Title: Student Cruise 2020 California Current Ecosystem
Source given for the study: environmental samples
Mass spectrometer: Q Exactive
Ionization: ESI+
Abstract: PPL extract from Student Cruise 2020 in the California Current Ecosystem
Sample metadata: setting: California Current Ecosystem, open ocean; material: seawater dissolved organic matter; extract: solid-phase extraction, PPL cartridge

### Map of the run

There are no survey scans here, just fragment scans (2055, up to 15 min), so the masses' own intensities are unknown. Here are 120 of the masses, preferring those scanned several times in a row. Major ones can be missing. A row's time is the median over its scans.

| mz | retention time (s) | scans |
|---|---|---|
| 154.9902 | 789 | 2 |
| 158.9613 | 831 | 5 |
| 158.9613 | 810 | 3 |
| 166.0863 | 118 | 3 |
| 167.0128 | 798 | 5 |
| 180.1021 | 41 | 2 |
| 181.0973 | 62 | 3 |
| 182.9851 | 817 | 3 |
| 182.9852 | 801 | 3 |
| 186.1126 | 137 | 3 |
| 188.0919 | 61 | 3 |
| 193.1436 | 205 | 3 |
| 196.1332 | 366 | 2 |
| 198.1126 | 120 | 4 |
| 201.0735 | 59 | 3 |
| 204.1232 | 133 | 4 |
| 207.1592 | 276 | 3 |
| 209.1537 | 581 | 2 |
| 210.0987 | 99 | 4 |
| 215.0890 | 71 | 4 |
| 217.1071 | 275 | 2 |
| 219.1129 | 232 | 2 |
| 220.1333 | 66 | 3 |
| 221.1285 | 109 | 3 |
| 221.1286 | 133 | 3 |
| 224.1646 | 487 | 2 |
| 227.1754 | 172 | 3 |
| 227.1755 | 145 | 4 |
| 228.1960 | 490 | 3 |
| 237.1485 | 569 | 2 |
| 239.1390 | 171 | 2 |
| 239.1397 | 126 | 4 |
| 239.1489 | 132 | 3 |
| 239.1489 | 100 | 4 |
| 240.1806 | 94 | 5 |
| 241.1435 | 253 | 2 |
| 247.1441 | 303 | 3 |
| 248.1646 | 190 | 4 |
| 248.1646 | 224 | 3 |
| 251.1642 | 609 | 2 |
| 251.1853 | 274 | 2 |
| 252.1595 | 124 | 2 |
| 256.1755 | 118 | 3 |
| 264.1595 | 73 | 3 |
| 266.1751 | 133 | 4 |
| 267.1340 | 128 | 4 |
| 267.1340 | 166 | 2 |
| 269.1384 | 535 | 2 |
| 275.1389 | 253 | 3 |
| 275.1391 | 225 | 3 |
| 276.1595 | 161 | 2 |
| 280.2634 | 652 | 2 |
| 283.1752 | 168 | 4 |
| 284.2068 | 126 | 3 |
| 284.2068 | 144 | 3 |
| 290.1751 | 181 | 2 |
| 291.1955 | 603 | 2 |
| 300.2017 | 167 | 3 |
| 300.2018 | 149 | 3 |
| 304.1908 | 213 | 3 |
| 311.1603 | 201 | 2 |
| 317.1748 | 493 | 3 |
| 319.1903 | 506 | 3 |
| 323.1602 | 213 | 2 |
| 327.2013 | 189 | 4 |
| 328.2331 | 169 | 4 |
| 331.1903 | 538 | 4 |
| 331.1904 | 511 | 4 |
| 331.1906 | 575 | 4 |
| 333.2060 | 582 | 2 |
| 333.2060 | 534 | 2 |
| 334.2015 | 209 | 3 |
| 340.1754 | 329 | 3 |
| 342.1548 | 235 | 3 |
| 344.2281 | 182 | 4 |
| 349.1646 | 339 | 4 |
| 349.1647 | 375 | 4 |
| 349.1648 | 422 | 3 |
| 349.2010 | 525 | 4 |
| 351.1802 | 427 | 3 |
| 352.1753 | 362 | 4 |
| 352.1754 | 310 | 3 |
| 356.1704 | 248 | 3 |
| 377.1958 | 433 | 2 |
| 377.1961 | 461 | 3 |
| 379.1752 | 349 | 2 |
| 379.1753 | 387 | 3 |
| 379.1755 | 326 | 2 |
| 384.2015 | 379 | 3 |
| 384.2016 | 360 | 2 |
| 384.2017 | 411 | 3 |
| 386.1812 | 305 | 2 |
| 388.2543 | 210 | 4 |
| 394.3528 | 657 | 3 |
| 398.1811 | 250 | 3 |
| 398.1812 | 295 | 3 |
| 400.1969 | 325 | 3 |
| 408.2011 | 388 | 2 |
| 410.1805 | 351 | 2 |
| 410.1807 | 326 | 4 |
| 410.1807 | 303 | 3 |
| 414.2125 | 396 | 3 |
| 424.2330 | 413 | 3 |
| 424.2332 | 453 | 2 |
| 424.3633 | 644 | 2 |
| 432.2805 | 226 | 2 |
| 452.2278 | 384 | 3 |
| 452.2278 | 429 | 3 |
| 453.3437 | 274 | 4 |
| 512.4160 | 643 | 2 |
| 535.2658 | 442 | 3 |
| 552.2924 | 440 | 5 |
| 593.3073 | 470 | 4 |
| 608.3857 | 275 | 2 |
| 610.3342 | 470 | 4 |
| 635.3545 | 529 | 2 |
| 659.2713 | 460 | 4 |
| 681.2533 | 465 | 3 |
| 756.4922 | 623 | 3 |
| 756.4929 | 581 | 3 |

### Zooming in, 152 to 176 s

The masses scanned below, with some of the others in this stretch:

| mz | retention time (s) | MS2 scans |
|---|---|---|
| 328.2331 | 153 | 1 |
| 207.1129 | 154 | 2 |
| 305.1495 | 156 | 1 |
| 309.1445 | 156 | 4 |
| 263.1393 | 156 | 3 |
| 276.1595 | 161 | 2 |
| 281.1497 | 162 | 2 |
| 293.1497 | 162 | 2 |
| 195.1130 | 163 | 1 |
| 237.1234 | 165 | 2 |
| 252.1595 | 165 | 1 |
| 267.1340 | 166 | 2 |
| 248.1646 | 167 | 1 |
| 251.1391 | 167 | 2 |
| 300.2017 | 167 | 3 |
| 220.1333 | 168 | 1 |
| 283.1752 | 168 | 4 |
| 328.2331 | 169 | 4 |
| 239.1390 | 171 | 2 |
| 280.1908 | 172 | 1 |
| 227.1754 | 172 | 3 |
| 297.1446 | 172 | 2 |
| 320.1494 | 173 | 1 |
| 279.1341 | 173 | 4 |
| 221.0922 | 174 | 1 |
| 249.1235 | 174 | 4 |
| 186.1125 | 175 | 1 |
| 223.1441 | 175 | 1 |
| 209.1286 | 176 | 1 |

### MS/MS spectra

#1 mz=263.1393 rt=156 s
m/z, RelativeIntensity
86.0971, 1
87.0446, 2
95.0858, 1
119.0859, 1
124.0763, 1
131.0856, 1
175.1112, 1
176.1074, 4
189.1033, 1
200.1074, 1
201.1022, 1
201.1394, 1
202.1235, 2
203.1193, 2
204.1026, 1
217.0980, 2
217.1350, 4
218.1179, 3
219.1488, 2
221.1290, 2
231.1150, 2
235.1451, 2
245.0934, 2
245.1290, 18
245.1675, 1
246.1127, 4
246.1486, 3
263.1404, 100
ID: Composition C14H19N2O3+; not identified further. (p = 0.99).
Peak assignments:
m/z 86.0971 C5H12N+
m/z 87.0446 C4H7O2+
m/z 95.0858 C7H11+
m/z 119.0859 C9H11+
m/z 124.0763 C7H10NO+
m/z 131.0856 C10H11+
m/z 176.1074 C11H14NO+
m/z 189.1033 C11H13N2O+
m/z 200.1074 C13H14NO+
m/z 201.1022 C12H13N2O+
m/z 201.1394 C13H17N2+
m/z 202.1235 C13H16NO+
m/z 203.1193 C12H15N2O+
m/z 204.1026 C12H14NO2+
m/z 217.0980 C12H13N2O2+
m/z 217.1350 C13H17N2O+
m/z 218.1179 C13H16NO2+
m/z 221.1290 C12H17N2O2+
m/z 235.1451 C13H19N2O2+
m/z 245.1290 C14H17N2O2+
m/z 246.1127 C14H16NO3+
m/z 263.1404 C14H19N2O3+ precursor

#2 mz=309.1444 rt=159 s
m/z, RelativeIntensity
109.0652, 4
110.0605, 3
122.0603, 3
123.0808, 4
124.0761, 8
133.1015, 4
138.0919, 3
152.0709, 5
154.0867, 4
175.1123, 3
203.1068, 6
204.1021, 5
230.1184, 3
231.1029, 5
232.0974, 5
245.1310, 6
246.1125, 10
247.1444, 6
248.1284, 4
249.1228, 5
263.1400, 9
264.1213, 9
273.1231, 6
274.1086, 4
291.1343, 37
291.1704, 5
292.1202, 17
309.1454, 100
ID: Composition C15H21N2O5+; not identified further. (p = 0.99).
Peak assignments:
m/z 109.0652 C7H9O+
m/z 110.0605 C6H8NO+
m/z 122.0603 C7H8NO+
m/z 124.0761 C7H10NO+
m/z 138.0919 C8H12NO+
m/z 152.0709 C8H10NO2+
m/z 154.0867 C8H12NO2+
m/z 175.1123 C12H15O+
m/z 203.1068 C13H15O2+
m/z 204.1021 C12H14NO2+
m/z 230.1184 C14H16NO2+
m/z 231.1029 C14H15O3+
m/z 232.0974 C13H14NO3+
m/z 246.1125 C14H16NO3+
m/z 247.1444 C14H19N2O2+
m/z 248.1284 C14H18NO3+
m/z 263.1400 C14H19N2O3+
m/z 274.1086 C15H16NO4+
m/z 291.1343 C15H19N2O4+
m/z 309.1454 C15H21N2O5+ precursor

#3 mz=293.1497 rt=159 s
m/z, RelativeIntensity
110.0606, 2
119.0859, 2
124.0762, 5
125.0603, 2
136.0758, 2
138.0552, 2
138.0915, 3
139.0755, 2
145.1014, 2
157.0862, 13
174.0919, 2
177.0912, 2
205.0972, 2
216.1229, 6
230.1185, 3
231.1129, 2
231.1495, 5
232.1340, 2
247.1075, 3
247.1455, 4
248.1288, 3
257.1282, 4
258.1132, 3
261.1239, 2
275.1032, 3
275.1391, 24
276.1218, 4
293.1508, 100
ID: Composition C15H21N2O4+; not identified further. (p = 0.99).
Peak assignments:
m/z 110.0606 C6H8NO+
m/z 119.0859 C9H11+
m/z 124.0762 C7H10NO+
m/z 125.0603 C7H9O2+
m/z 136.0758 C8H10NO+
m/z 138.0552 C7H8NO2+
m/z 138.0915 C8H12NO+
m/z 139.0755 C8H11O2+
m/z 157.0862 C8H13O3+
m/z 174.0919 C11H12NO+
m/z 177.0912 C11H13O2+
m/z 205.0972 C11H13N2O2+
m/z 216.1229 C10H18NO4+
m/z 230.1185 C14H16NO2+
m/z 231.1129 C13H15N2O2+
m/z 231.1495 C14H19N2O+
m/z 232.1340 C14H18NO2+
m/z 247.1455 C14H19N2O2+
m/z 248.1288 C14H18NO3+
m/z 258.1132 C15H16NO3+
m/z 261.1239 C14H17N2O3+
m/z 275.1391 C15H19N2O3+
m/z 293.1508 C15H21N2O4+ precursor

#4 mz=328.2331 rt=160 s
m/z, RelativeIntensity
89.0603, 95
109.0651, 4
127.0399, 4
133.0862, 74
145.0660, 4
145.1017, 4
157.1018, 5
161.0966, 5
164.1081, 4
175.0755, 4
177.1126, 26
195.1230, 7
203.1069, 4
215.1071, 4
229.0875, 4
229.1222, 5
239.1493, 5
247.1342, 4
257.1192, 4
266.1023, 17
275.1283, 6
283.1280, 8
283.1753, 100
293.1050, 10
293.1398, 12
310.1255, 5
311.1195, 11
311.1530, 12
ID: Ion C14H34NO7+, likely [M+NH4]+ of C14H30O7; structure open. (p = 0.93). Class: Organooxygen compounds.
Peak assignments:
m/z 89.0603 C4H9O2+
m/z 109.0651 C7H9O+
m/z 127.0399 C6H7O3+
m/z 145.0660 C10H9O+
m/z 157.1018 C12H13+
m/z 161.0966 C11H13O+
m/z 164.1081 C10H14NO+
m/z 177.1126 C8H17O4+
m/z 195.1230 C8H19O5+
m/z 239.1493 C10H23O6+
m/z 283.1753 C12H27O7+

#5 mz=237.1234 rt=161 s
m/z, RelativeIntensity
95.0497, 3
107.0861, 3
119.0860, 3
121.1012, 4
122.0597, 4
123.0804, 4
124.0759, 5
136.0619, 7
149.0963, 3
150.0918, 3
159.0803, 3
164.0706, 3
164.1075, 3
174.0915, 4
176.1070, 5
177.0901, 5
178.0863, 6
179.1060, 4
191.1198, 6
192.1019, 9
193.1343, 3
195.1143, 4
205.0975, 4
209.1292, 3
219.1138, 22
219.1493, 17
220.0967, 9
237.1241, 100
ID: Composition C12H17N2O3+; not identified further. (p = 0.99).
Peak assignments:
m/z 95.0497 C6H7O+
m/z 107.0861 C8H11+
m/z 119.0860 C9H11+
m/z 122.0597 C7H8NO+
m/z 124.0759 C7H10NO+
m/z 149.0963 C10H13O+
m/z 150.0918 C9H12NO+
m/z 159.0803 C11H11O+
m/z 164.0706 C9H10NO2+
m/z 164.1075 C10H14NO+
m/z 174.0915 C11H12NO+
m/z 176.1070 C11H14NO+
m/z 178.0863 C10H12NO2+
m/z 192.1019 C11H14NO2+
m/z 193.1343 C11H17N2O+
m/z 195.1143 C10H15N2O2+
m/z 205.0975 C11H13N2O2+
m/z 209.1292 C11H17N2O2+
m/z 219.1138 C12H15N2O2+
m/z 220.0967 C12H14NO3+
m/z 237.1241 C12H17N2O3+ precursor

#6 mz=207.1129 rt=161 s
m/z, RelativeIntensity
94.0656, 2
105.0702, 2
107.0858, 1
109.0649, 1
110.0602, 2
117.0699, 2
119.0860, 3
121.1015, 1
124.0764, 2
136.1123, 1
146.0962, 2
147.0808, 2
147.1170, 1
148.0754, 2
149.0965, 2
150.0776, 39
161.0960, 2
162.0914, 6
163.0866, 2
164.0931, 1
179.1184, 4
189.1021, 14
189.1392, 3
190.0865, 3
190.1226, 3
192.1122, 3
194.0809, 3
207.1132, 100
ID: Ion formula probably C11H15N2O2+. Possibly formed in the source.

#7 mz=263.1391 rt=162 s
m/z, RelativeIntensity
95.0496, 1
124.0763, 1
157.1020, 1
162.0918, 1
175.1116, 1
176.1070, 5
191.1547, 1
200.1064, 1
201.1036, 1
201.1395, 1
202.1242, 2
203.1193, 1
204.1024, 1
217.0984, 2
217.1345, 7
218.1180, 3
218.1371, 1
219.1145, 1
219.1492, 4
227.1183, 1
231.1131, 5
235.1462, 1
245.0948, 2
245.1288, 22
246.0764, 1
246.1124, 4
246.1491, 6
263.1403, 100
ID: Composition C14H19N2O3+; not identified further. (p = 0.99).
Peak assignments:
m/z 95.0496 C6H7O+
m/z 124.0763 C7H10NO+
m/z 157.1020 C12H13+
m/z 162.0918 C10H12NO+
m/z 176.1070 C11H14NO+
m/z 191.1547 C12H19N2+
m/z 201.1036 C12H13N2O+
m/z 201.1395 C13H17N2+
m/z 202.1242 C13H16NO+
m/z 203.1193 C12H15N2O+
m/z 204.1024 C12H14NO2+
m/z 217.0984 C12H13N2O2+
m/z 217.1345 C13H17N2O+
m/z 218.1180 C13H16NO2+
m/z 219.1492 C13H19N2O+
m/z 227.1183 C14H15N2O+
m/z 231.1131 C13H15N2O2+
m/z 245.1288 C14H17N2O2+
m/z 246.1124 C14H16NO3+
m/z 263.1403 C14H19N2O3+ precursor

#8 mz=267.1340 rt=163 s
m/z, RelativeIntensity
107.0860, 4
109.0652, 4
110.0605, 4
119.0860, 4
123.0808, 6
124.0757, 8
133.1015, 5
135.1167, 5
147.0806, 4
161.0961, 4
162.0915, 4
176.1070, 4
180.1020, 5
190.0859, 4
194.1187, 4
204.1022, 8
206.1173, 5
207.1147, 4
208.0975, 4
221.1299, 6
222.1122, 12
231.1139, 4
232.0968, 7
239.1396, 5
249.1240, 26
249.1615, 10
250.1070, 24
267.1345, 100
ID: Composition C13H19N2O4+; not identified further. (p = 0.99).
Peak assignments:
m/z 107.0860 C8H11+
m/z 109.0652 C7H9O+
m/z 110.0605 C6H8NO+
m/z 119.0860 C9H11+
m/z 124.0757 C7H10NO+
m/z 135.1167 C10H15+
m/z 147.0806 C10H11O+
m/z 161.0961 C11H13O+
m/z 162.0915 C10H12NO+
m/z 176.1070 C11H14NO+
m/z 180.1020 C10H14NO2+
m/z 190.0859 C11H12NO2+
m/z 194.1187 C11H16NO2+
m/z 204.1022 C12H14NO2+
m/z 206.1173 C12H16NO2+
m/z 208.0975 C11H14NO3+
m/z 221.1299 C12H17N2O2+
m/z 222.1122 C12H16NO3+
m/z 231.1139 C13H15N2O2+
m/z 232.0968 C13H14NO3+
m/z 239.1396 C12H19N2O3+
m/z 249.1240 C13H17N2O3+
m/z 267.1345 C13H19N2O4+ precursor

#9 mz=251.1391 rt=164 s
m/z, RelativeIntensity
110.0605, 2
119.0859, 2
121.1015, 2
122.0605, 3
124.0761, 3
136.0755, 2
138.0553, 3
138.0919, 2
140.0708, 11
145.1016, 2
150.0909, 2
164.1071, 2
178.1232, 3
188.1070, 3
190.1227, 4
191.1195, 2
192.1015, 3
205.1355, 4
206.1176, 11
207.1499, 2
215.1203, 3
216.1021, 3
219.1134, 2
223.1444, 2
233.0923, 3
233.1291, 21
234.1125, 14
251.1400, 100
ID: Ion C13H19N2O3+, likely [M+H]+ of C13H18N2O3; structure open. (p = 0.70).
Peak assignments:
m/z 110.0605 C6H8NO+
m/z 119.0859 C9H11+
m/z 122.0605 C7H8NO+
m/z 124.0761 C7H10NO+
m/z 136.0755 C8H10NO+
m/z 138.0553 C7H8NO2+
m/z 138.0919 C8H12NO+
m/z 140.0708 C7H10NO2+
m/z 150.0909 C9H12NO+
m/z 164.1071 C10H14NO+
m/z 178.1232 C11H16NO+
m/z 188.1070 C12H14NO+
m/z 190.1227 C12H16NO+
m/z 192.1015 C11H14NO2+
m/z 206.1176 C12H16NO2+
m/z 207.1499 C12H19N2O+
m/z 216.1021 C13H14NO2+
m/z 219.1134 C12H15N2O2+
m/z 223.1444 C12H19N2O2+
m/z 233.1291 C13H17N2O2+
m/z 234.1125 C13H16NO3+
m/z 251.1400 C13H19N2O3+ precursor

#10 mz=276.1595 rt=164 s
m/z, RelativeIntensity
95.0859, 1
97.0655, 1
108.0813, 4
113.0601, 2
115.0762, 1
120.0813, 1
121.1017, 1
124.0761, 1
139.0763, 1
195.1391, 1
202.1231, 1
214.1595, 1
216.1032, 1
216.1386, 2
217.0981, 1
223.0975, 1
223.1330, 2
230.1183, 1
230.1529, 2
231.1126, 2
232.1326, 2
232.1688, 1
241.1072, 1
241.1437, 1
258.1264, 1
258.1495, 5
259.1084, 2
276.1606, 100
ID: Composition C16H22NO3+; not identified further. (p = 1.00).
Peak assignments:
m/z 95.0859 C7H11+
m/z 97.0655 C6H9O+
m/z 108.0813 C7H10N+
m/z 113.0601 C6H9O2+
m/z 115.0762 C6H11O2+
m/z 120.0813 C8H10N+
m/z 124.0761 C7H10NO+
m/z 139.0763 C8H11O2+
m/z 195.1391 C12H19O2+
m/z 202.1231 C13H16NO+
m/z 214.1595 C15H20N+
m/z 216.1032 C13H14NO2+
m/z 216.1386 C14H18NO+
m/z 223.1330 C13H19O3+
m/z 230.1183 C14H16NO2+
m/z 258.1264 C16H18O3+•
m/z 258.1495 C16H20NO2+
m/z 276.1606 C16H22NO3+ precursor

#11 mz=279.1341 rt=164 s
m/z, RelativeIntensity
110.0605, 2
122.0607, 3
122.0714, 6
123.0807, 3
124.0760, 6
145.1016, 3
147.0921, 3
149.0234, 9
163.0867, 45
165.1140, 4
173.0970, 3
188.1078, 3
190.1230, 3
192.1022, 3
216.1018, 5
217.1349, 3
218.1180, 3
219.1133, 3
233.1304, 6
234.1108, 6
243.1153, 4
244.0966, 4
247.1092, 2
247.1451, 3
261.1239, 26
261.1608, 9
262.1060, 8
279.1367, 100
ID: Formula candidates: C14H19N2O4+ 0.92. Top candidate: [M+H]+ of C14H18N2O4. If C14H19N2O4+: assigned ions: 261.1239 C14H17N2O3+, 247.1092 C13H15N2O3+, 219.1133 C12H15N2O2+, 218.1180 C13H16NO2+, 217.1349 C13H17N2O+, 216.1018 C13H14NO2+, 192.1022 C11H14NO2+, 190.1230 C12H16NO+, 188.1078 C12H14NO+, 173.0970 C12H13O+, 163.0867 C9H11N2O+, 149.0234 C8H5O3+, 147.0921 C9H11N2+, 124.0760 C7H10NO+, 122.0607 C7H8NO+, 110.0605 C6H8NO+. Mass differences fit H2O to 261.1239, CH2O2 to 233.1304.

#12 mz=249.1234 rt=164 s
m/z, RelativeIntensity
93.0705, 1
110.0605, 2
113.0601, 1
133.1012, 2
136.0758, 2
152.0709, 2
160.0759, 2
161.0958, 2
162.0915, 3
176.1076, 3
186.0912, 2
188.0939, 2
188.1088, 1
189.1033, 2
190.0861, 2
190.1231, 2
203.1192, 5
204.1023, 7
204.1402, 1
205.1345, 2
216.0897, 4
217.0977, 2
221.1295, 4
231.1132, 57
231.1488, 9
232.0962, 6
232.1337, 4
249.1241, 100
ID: Composition C13H17N2O3+; not identified further. (p = 1.00).
Peak assignments:
m/z 162.0915 C10H12NO+
m/z 176.1076 C11H14NO+
m/z 189.1033 C11H13N2O+
m/z 203.1192 C12H15N2O+
m/z 204.1023 C12H14NO2+
m/z 205.1345 C12H17N2O+
m/z 221.1295 C12H17N2O2+
m/z 231.1132 C13H15N2O2+
m/z 249.1241 C13H17N2O3+ precursor

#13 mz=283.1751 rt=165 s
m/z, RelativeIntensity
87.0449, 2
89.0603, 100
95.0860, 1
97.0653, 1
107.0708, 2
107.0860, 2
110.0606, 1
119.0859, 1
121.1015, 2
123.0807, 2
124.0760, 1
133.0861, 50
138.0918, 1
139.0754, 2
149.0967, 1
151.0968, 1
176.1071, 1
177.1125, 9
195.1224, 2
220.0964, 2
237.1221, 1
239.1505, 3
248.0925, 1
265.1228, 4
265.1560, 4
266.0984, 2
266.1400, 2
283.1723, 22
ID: Neutral formula C12H26O7 ([M+H]+); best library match Hexaethylene glycol, SMILES OCCOCCOCCOCCOCCOCCO. (Organic oxygen compounds > Organooxygen compounds).
Peak assignments:
m/z 87.0449 C4H7O2+
m/z 89.0603 C4H9O2+
m/z 151.0968 C6H15O4+
m/z 177.1125 C8H17O4+
m/z 195.1224 C8H19O5+
m/z 239.1505 C10H23O6+

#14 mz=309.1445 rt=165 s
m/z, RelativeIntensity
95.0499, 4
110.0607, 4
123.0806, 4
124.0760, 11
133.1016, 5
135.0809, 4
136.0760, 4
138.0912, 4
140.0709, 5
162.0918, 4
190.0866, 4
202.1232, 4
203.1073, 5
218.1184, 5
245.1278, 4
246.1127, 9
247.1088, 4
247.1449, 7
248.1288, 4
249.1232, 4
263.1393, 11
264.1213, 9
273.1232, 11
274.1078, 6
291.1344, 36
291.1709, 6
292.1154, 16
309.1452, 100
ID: Composition C15H21N2O5+; not identified further. (p = 0.99).
Peak assignments:
m/z 95.0499 C6H7O+
m/z 110.0607 C6H8NO+
m/z 124.0760 C7H10NO+
m/z 135.0809 C9H11O+
m/z 136.0760 C8H10NO+
m/z 138.0912 C8H12NO+
m/z 140.0709 C7H10NO2+
m/z 162.0918 C10H12NO+
m/z 190.0866 C11H12NO2+
m/z 202.1232 C13H16NO+
m/z 203.1073 C13H15O2+
m/z 218.1184 C13H16NO2+
m/z 246.1127 C14H16NO3+
m/z 247.1088 C13H15N2O3+
m/z 247.1449 C14H19N2O2+
m/z 248.1288 C14H18NO3+
m/z 249.1232 C13H17N2O3+
m/z 263.1393 C14H19N2O3+
m/z 274.1078 C15H16NO4+
m/z 291.1344 C15H19N2O4+
m/z 309.1452 C15H21N2O5+ precursor

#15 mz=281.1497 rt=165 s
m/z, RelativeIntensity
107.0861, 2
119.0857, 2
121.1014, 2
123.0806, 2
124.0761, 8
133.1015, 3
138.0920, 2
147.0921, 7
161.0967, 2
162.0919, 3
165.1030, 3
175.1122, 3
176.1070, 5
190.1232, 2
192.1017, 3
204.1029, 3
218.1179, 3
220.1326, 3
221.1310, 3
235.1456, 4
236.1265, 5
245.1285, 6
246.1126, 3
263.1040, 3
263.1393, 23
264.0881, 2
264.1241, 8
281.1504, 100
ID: Composition C14H21N2O4+; not identified further. (p = 0.95).
Peak assignments:
m/z 107.0861 C8H11+
m/z 119.0857 C9H11+
m/z 124.0761 C7H10NO+
m/z 138.0920 C8H12NO+
m/z 147.0921 C9H11N2+
m/z 161.0967 C11H13O+
m/z 162.0919 C10H12NO+
m/z 165.1030 C9H13N2O+
m/z 175.1122 C12H15O+
m/z 176.1070 C11H14NO+
m/z 190.1232 C12H16NO+
m/z 192.1017 C11H14NO2+
m/z 204.1029 C12H14NO2+
m/z 218.1179 C13H16NO2+
m/z 235.1456 C13H19N2O2+
m/z 245.1285 C14H17N2O2+
m/z 246.1126 C14H16NO3+
m/z 263.1393 C14H19N2O3+
m/z 264.1241 C14H18NO4+
m/z 281.1504 C14H21N2O4+ precursor

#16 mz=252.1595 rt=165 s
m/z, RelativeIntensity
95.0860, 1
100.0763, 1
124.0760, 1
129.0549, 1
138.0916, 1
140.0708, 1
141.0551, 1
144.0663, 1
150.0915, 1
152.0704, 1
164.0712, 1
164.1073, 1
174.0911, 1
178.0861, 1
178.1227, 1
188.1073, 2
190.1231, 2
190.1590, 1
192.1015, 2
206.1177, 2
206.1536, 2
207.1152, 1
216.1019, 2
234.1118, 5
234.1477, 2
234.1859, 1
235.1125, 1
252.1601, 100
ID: Ion formula probably C14H22NO3+. (p = 0.88).
Peak assignments:
m/z 95.0860 C7H11+
m/z 100.0763 C5H10NO+
m/z 124.0760 C7H10NO+
m/z 129.0549 C6H9O3+
m/z 138.0916 C8H12NO+
m/z 140.0708 C7H10NO2+
m/z 141.0551 C7H9O3+
m/z 144.0663 C6H10NO3+
m/z 150.0915 C9H12NO+
m/z 152.0704 C8H10NO2+
m/z 164.0712 C9H10NO2+
m/z 164.1073 C10H14NO+
m/z 174.0911 C11H12NO+
m/z 178.0861 C10H12NO2+
m/z 178.1227 C11H16NO+
m/z 188.1073 C12H14NO+
m/z 190.1231 C12H16NO+
m/z 190.1590 C13H20N+
m/z 206.1177 C12H16NO2+
m/z 252.1601 C14H22NO3+ precursor

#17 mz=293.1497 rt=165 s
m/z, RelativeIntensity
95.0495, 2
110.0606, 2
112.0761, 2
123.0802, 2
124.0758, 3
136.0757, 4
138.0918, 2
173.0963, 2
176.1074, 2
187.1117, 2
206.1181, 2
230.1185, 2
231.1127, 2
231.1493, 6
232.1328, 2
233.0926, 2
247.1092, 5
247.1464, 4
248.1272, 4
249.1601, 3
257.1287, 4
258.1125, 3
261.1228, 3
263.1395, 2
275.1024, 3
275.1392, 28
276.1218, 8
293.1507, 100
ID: Composition C15H21N2O4+; not identified further. (p = 1.00).
Peak assignments:
m/z 95.0495 C6H7O+
m/z 110.0606 C6H8NO+
m/z 112.0761 C6H10NO+
m/z 124.0758 C7H10NO+
m/z 136.0757 C8H10NO+
m/z 138.0918 C8H12NO+
m/z 173.0963 C12H13O+
m/z 176.1074 C11H14NO+
m/z 187.1117 C13H15O+
m/z 206.1181 C12H16NO2+
m/z 230.1185 C14H16NO2+
m/z 231.1127 C13H15N2O2+
m/z 231.1493 C14H19N2O+
m/z 233.0926 C12H13N2O3+
m/z 247.1092 C13H15N2O3+
m/z 249.1601 C14H21N2O2+
m/z 257.1287 C15H17N2O2+
m/z 258.1125 C15H16NO3+
m/z 263.1395 C14H19N2O3+
m/z 275.1392 C15H19N2O3+
m/z 293.1507 C15H21N2O4+ precursor
Possible structures for C15H20N2O4 [M+H]+ (probability):
Bripiodionen, CC(C)C1OC(=C2C(=O)C(CC(N)=O)N=C2O)C=CC1C (0.08)
Epiderstatin, CC1CC(C)C(O)=NC1=CC(=O)CC1CC(=O)N=C(O)C1 (0.04)
other (0.88)

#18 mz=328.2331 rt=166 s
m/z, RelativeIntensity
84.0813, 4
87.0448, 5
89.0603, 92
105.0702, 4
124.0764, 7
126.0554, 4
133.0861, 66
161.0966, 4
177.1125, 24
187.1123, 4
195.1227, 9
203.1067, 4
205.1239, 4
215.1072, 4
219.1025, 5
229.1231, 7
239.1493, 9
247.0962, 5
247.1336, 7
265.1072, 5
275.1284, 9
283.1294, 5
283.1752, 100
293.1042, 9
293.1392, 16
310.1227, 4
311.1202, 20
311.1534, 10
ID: Ion C14H34NO7+, likely [M+NH4]+ of C14H30O7; structure open. (p = 0.94). Class: Organooxygen compounds.
Peak assignments:
m/z 87.0448 C4H7O2+
m/z 89.0603 C4H9O2+
m/z 161.0966 C11H13O+
m/z 177.1125 C8H17O4+
m/z 195.1227 C8H19O5+
m/z 239.1493 C10H23O6+
m/z 283.1752 C12H27O7+

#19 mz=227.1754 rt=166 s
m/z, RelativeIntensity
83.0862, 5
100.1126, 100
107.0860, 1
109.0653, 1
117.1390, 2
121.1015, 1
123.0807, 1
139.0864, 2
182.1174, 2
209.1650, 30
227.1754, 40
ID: Composition C12H23N2O2+; not identified further. (p = 1.00).
Peak assignments:
m/z 83.0862 C6H11+
m/z 100.1126 C6H14N+
m/z 209.1650 C12H21N2O+
m/z 227.1754 C12H23N2O2+ precursor

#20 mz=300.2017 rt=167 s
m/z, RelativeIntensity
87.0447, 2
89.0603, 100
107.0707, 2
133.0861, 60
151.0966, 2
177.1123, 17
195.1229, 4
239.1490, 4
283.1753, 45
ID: Elutes with scan 13, and the two masses fit one molecule, C12H26O7, as [M+H]+ there and [M+NH4]+ here. C12H26O7, seen as [M+NH4]+; assigned to Hexaethylene glycol, OCCOCCOCCOCCOCCOCCO. (p = 0.95). Class: Organooxygen compounds.
Peak assignments:
m/z 89.0603 C4H9O2+
m/z 283.1753 C12H27O7+
Possible structures for C12H26O7 [M+NH4]+ (probability):
Hexaethylene glycol, OCCOCCOCCOCCOCCOCCO (0.95)
other (0.05)

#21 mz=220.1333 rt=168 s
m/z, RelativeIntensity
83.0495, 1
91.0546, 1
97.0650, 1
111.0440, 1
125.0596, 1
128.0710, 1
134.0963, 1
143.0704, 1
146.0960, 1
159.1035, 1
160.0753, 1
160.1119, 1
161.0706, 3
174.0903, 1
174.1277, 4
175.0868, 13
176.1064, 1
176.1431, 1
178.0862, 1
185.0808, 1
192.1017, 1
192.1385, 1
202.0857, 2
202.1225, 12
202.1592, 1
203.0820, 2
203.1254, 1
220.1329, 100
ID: Ion C13H18NO2+, likely [M+H]+ of C13H17NO2; structure open.

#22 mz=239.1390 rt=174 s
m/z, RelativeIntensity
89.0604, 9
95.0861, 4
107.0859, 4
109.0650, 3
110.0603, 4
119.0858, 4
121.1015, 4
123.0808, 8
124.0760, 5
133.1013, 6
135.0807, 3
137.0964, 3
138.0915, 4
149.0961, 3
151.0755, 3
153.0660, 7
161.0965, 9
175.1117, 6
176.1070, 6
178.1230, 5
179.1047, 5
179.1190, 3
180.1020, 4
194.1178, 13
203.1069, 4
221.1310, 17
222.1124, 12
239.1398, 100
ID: Composition C12H19N2O3+; not identified further. (p = 0.99).
Peak assignments:
m/z 95.0861 C7H11+
m/z 107.0859 C8H11+
m/z 109.0650 C7H9O+
m/z 110.0603 C6H8NO+
m/z 119.0858 C9H11+
m/z 124.0760 C7H10NO+
m/z 135.0807 C9H11O+
m/z 137.0964 C9H13O+
m/z 138.0915 C8H12NO+
m/z 149.0961 C10H13O+
m/z 151.0755 C9H11O2+
m/z 153.0660 C7H9N2O2+
m/z 161.0965 C11H13O+
m/z 176.1070 C11H14NO+
m/z 178.1230 C11H16NO+
m/z 179.1190 C10H15N2O+
m/z 180.1020 C10H14NO2+
m/z 194.1178 C11H16NO2+
m/z 222.1124 C12H16NO3+
m/z 239.1398 C12H19N2O3+ precursor

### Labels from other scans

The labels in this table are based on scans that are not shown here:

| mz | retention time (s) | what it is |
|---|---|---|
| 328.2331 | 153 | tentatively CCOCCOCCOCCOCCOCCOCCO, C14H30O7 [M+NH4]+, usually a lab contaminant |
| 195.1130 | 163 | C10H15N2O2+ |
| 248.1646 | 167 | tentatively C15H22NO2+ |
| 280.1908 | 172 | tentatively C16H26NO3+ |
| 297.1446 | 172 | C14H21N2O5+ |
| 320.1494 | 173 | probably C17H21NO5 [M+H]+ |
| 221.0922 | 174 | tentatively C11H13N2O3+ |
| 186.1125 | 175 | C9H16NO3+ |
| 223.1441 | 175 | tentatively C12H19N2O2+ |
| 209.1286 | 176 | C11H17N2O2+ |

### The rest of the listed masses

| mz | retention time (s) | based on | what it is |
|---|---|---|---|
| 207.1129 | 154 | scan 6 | tentatively C11H15N2O2+ |
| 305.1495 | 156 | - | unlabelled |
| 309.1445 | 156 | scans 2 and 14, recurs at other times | C15H21N2O5+ (perhaps background, or a peak's tail) |
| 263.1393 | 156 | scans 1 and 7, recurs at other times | C14H19N2O3+ (perhaps background, or a peak's tail) |
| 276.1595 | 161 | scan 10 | C16H22NO3+ |
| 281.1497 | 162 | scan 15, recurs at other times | C14H21N2O4+ (perhaps background, or a peak's tail) |
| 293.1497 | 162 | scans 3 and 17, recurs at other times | C15H21N2O4+ (perhaps background, or a peak's tail) |
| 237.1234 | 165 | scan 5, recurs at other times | C12H17N2O3+ (perhaps background, or a peak's tail) |
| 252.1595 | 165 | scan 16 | tentatively C14H22NO3+ |
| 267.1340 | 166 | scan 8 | C13H19N2O4+ |
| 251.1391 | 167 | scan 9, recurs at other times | probably C13H18N2O3 [M+H]+ (perhaps background, or a peak's tail) |
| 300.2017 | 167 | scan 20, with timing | probably [M+NH4]+ of the molecule that gives 283.1752 (putatively Hexaethylene glycol), usually a lab contaminant |
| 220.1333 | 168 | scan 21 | probably C13H17NO2 [M+H]+ |
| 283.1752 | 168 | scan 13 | putatively Hexaethylene glycol, C12H26O7 [M+H]+, usually a lab contaminant |
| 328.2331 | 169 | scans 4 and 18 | probably C14H30O7 [M+NH4]+ |
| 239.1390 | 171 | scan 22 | C12H19N2O3+ |
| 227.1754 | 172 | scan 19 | C12H23N2O2+ |
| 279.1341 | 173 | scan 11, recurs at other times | unlabelled (perhaps background, or a peak's tail) |
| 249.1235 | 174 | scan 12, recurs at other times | C13H17N2O3+ (perhaps background, or a peak's tail) |

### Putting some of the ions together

- At 168 s, 2 masses probably come from one molecule, putatively Hexaethylene glycol (C12H26O7), usually a lab contaminant: 283.1752 [M+H]+ and 300.2017 [M+NH4]+.